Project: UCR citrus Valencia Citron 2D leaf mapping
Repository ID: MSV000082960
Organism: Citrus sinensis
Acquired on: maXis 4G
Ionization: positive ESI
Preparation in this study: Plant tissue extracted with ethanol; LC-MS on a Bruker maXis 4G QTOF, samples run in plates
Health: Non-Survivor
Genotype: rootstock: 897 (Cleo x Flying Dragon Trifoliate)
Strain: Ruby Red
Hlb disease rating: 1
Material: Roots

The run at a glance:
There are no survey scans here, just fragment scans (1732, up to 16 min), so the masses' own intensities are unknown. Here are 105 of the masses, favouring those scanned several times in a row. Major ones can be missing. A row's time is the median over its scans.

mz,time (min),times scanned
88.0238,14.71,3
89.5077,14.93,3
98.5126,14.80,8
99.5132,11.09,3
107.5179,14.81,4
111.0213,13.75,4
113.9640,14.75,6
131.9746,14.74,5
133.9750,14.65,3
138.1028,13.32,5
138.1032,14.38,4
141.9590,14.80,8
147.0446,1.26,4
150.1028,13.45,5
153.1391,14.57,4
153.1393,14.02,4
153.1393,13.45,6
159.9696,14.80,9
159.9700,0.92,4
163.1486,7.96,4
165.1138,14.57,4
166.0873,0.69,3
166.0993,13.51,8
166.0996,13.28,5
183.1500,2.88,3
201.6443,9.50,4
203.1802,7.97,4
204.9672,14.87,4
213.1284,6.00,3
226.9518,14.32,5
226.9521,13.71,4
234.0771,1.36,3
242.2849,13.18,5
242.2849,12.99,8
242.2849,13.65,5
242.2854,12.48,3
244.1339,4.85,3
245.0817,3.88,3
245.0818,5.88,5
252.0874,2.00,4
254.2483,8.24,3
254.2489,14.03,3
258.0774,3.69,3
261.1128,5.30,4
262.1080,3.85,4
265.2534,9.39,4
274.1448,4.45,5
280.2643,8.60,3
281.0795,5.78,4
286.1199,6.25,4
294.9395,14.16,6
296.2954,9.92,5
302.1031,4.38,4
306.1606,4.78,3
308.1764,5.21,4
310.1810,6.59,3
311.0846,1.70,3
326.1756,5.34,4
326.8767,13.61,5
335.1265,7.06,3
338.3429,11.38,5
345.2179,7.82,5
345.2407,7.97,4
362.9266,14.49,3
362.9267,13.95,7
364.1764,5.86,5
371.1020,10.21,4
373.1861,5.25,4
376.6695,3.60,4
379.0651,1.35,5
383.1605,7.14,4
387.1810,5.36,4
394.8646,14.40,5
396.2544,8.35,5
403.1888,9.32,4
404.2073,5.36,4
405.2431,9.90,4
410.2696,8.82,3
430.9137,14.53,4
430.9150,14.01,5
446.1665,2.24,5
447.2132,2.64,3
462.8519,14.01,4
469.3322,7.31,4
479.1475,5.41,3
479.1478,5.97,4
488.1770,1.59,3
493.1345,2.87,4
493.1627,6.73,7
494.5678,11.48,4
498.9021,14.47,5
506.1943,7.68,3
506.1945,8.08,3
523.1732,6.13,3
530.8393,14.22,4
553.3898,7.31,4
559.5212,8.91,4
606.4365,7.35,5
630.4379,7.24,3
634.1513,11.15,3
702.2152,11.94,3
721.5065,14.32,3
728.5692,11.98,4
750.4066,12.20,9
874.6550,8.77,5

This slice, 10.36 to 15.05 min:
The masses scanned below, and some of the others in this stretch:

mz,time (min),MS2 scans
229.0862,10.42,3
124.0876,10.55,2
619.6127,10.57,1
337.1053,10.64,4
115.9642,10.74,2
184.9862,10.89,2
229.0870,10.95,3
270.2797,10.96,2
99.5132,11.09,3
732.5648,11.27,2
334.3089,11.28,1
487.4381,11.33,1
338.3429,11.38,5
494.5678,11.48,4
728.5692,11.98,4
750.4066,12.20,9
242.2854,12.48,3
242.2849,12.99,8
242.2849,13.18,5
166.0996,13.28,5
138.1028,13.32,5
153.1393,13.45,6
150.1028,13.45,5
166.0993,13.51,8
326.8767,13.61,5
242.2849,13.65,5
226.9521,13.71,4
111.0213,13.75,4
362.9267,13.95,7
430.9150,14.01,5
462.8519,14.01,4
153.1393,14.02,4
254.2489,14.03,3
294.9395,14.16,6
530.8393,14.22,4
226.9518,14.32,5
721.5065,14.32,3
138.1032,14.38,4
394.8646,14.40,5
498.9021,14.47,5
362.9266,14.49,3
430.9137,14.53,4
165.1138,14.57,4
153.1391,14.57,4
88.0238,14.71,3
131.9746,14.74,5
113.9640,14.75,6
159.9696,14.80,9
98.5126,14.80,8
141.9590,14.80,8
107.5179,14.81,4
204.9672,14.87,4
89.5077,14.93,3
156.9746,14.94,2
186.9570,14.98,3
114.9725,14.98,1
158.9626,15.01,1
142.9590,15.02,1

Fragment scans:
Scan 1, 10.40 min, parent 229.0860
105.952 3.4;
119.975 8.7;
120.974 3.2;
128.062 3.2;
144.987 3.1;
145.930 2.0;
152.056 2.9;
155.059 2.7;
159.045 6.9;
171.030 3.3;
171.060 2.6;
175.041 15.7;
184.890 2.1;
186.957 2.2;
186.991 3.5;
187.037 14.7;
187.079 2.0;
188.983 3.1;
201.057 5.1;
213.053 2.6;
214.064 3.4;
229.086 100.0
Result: Ion formula probably C14H13O3+.

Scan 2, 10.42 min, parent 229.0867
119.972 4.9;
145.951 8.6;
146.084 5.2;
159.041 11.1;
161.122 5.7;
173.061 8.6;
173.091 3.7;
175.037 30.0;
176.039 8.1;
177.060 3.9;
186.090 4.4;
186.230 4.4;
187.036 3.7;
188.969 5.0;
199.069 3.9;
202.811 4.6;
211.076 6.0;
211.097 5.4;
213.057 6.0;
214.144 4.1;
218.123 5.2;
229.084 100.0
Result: Composition C14H13O3+; not identified further. A better scan would help confirm this.

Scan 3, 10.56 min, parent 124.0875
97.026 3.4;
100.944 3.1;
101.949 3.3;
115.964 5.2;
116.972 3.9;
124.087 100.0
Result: Ion formula probably C6H10N3+.

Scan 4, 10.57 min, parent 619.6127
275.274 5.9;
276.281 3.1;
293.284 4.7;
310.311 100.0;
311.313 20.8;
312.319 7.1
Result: Composition C40H79N2O2+; not identified further.
Peaks:
- 275.274 C20H35+
- 293.284 C20H37O+
- 310.311 C20H40NO+

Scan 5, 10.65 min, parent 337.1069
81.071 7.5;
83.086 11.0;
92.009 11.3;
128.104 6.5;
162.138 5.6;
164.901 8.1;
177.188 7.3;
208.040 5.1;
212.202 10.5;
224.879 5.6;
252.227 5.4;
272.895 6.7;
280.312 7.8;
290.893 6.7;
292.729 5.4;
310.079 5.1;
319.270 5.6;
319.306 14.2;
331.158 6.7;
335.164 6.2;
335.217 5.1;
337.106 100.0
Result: Low-mass fragments fit 83.086 C6H11+, 81.071 C6H9+.

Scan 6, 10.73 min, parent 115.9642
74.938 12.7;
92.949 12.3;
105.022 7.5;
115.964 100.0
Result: Reads as inorganic or metal-containing ion. A better scan would help confirm this.

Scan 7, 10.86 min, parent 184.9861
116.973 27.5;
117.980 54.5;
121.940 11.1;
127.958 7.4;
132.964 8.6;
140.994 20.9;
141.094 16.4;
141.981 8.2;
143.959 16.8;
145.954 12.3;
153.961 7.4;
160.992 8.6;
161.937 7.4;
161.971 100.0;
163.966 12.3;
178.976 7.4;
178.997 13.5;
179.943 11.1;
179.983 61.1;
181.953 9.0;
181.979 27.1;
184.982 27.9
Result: Reads as inorganic or metal-containing ion.

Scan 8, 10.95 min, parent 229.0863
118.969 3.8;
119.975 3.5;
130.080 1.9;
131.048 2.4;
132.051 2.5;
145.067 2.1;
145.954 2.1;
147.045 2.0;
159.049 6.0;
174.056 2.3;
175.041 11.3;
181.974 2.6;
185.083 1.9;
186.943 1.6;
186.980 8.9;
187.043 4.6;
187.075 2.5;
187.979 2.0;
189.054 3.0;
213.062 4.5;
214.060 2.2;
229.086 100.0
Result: Composition C14H13O3+; not identified further.

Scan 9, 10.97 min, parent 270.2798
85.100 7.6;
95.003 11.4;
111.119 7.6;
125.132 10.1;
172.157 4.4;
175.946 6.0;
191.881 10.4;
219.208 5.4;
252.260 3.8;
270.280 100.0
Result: Ion formula probably C17H36NO+. A better scan would help confirm this.

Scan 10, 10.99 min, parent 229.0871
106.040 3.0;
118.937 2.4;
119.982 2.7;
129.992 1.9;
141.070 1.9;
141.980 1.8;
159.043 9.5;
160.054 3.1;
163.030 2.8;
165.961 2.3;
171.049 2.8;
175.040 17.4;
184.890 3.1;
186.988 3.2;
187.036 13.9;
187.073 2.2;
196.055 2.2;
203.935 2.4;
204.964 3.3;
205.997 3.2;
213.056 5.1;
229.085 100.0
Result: Ion formula probably C14H13O3+.

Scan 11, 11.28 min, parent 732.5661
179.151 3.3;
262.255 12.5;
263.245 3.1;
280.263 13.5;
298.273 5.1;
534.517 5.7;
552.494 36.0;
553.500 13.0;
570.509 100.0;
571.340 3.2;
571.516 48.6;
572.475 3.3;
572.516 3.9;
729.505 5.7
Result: Likely formula C40H77NO10 ([M+H]+, ion C40H78NO10+). Likely class: Sphingolipids.
Peaks:
- 280.263 C18H34NO+
- 298.273 C18H36NO2+
- 552.494 C34H66NO4+ (C6H12O6 lost)
- 570.509 C34H68NO5+ (C6H10O5 lost)

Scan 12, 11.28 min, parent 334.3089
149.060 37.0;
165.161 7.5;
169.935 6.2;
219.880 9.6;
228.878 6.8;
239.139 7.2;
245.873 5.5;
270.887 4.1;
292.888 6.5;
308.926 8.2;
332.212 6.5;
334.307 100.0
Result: Ion formula probably C20H41NNaO+. This ion alone may not settle the call.

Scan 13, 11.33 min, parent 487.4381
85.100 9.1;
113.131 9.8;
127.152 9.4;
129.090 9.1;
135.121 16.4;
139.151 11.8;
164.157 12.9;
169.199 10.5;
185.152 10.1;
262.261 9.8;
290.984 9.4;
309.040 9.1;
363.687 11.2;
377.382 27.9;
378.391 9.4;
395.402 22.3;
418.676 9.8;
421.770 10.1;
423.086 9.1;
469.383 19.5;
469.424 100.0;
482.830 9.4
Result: Ion formula probably C29H59O5+. A better scan would help confirm this. Much of the strong signal is not assigned to this ion.

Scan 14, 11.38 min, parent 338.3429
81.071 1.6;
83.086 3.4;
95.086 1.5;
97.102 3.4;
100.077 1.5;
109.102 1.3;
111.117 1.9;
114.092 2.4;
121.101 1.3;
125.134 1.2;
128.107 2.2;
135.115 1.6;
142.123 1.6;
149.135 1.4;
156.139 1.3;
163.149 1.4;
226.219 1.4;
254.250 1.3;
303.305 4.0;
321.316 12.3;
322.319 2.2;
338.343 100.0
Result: [M+H]+ of FA 22:1 amide, C22H43NO; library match, given at the level the spectrum supports.
Peaks:
- 81.071 C6H9+
- 83.086 C6H11+
- 95.086 C7H11+
- 97.102 C7H13+
- 100.077 C5H10NO+
- 109.102 C8H13+
- 111.117 C8H15+
- 114.092 C6H12NO+
- 121.101 C9H13+
- 125.134 C9H17+
- 128.107 C7H14NO+
- 135.115 C10H15+
- 142.123 C8H16NO+ (C14H28 lost)
- 156.139 C9H18NO+ (C13H26 lost)
- 163.149 C12H19+
- 254.250 C16H32NO+ (C6H12 lost)
- 303.305 C22H39+ (H2O + NH3 lost)
- 321.316 C22H41O+ (NH3 lost)
- 338.343 C22H44NO+ precursor

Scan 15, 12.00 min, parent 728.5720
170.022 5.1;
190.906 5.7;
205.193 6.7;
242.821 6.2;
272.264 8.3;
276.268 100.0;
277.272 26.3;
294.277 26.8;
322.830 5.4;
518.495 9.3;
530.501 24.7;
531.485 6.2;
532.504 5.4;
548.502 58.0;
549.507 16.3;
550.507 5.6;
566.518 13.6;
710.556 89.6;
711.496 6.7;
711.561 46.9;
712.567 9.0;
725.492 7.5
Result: [M+H]+ of HexCer 35:2;O3, C41H77NO9.
Peaks:
- 205.193 C15H25+
- 276.268 C19H34N+
- 294.277 C19H36NO+
- 518.495 C34H64NO2+
- 548.502 C35H66NO3+ (C6H12O6 lost)
- 566.518 C35H68NO4+ (C6H10O5 lost)
- 710.556 C41H76NO8+ (H2O lost)

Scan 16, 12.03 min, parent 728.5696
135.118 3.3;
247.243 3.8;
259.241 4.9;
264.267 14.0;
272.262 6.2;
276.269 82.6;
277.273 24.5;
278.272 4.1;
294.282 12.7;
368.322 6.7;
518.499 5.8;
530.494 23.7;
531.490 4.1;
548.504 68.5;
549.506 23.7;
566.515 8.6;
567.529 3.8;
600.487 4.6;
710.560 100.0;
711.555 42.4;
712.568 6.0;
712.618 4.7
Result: [M+H]+ of HexCer 35:2;O3, C41H77NO9.
Peaks:
- 259.241 C19H31+
- 264.267 C18H34N+
- 276.269 C19H34N+
- 530.494 C35H64NO2+ (C6H14O7 lost)
- 531.490 C39H63+
- 548.504 C35H66NO3+ (C6H12O6 lost)
- 566.515 C35H68NO4+ (C6H10O5 lost)
- 600.487 C34H66NO7+ (C7H12O2 lost)
- 710.560 C41H76NO8+ (H2O lost)

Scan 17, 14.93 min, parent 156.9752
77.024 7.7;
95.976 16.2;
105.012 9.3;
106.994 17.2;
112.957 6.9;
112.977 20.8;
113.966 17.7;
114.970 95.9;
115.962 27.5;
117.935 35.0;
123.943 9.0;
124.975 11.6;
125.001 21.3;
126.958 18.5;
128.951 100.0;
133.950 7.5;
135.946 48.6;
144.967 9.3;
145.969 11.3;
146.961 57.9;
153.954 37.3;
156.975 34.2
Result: Reads as inorganic or metal-containing ion.

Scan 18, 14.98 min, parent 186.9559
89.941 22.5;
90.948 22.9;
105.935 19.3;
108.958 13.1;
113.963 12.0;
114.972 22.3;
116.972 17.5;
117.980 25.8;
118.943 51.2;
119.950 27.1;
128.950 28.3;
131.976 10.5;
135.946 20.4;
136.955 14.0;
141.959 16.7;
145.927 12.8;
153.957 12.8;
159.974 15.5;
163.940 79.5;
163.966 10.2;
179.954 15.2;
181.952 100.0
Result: Reads as inorganic or metal-containing ion.

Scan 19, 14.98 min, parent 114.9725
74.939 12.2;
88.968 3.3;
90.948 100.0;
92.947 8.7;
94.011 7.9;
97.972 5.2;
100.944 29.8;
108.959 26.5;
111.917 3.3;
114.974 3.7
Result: Reads as inorganic or metal-containing ion.

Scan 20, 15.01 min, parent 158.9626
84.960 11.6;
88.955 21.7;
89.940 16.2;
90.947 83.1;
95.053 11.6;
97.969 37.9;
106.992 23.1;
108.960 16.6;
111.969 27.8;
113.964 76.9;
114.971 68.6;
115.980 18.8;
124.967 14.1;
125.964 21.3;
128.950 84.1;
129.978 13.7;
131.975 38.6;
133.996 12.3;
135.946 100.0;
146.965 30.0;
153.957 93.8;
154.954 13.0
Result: Reads as salt cluster ion.

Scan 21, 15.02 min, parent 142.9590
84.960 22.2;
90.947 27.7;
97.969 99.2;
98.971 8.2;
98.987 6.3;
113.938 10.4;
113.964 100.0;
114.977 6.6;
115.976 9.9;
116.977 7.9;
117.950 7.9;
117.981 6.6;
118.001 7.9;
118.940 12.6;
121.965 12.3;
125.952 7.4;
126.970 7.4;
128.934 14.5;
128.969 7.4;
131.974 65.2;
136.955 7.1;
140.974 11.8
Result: Reads as inorganic or metal-containing ion.

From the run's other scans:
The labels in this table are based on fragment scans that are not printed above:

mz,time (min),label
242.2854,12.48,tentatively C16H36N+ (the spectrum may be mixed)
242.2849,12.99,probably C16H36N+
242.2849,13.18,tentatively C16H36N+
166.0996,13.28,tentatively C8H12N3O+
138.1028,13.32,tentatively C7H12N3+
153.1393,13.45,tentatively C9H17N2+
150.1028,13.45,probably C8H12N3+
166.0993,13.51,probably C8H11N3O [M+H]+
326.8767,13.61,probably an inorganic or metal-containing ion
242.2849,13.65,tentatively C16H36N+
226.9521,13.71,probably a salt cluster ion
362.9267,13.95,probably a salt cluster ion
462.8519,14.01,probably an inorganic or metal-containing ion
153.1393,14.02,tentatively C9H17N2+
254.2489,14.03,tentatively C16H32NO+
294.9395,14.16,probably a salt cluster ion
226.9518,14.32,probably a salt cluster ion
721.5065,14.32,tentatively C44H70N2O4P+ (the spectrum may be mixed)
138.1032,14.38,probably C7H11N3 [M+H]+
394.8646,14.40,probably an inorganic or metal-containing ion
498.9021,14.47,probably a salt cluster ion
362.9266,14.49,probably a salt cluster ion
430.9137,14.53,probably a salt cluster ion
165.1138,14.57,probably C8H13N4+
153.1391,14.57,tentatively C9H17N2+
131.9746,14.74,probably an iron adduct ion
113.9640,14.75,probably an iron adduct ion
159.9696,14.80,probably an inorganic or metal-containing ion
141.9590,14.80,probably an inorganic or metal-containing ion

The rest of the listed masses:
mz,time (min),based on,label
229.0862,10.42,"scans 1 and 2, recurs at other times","tentatively C14H13O3+ (perhaps background, or a peak's tail)"
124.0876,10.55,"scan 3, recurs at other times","tentatively C6H10N3+ (perhaps background, or a peak's tail)"
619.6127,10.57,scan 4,C40H79N2O2+
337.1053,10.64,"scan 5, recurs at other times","unassigned (perhaps background, or a peak's tail)"
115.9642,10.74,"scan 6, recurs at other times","probably an inorganic or metal-containing ion (perhaps background, or a peak's tail)"
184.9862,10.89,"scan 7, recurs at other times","probably an inorganic or metal-containing ion (perhaps background, or a peak's tail)"
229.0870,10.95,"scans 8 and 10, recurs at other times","probably C14H13O3+ (perhaps background, or a peak's tail)"
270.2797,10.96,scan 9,tentatively C17H36NO+
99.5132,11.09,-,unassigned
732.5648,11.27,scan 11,probably C40H77NO10 [M+H]+
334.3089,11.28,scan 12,tentatively C20H41NNaO+
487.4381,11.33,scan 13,tentatively C29H59O5+ (the spectrum may be mixed)
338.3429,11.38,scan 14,"putatively FA 22:1 amide, C22H43NO [M+H]+, usually a lab contaminant"
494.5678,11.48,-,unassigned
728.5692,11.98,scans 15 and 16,"HexCer 35:2;O3, C41H77NO9 [M+H]+"
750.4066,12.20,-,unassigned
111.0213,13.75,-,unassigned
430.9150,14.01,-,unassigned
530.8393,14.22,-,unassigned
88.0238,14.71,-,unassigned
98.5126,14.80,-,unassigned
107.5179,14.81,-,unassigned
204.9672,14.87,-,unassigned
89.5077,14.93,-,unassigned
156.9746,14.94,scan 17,probably an inorganic or metal-containing ion
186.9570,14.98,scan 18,probably an inorganic or metal-containing ion
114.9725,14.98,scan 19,probably an inorganic or metal-containing ion
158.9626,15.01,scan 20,probably a salt cluster ion
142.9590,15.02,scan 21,probably an inorganic or metal-containing ion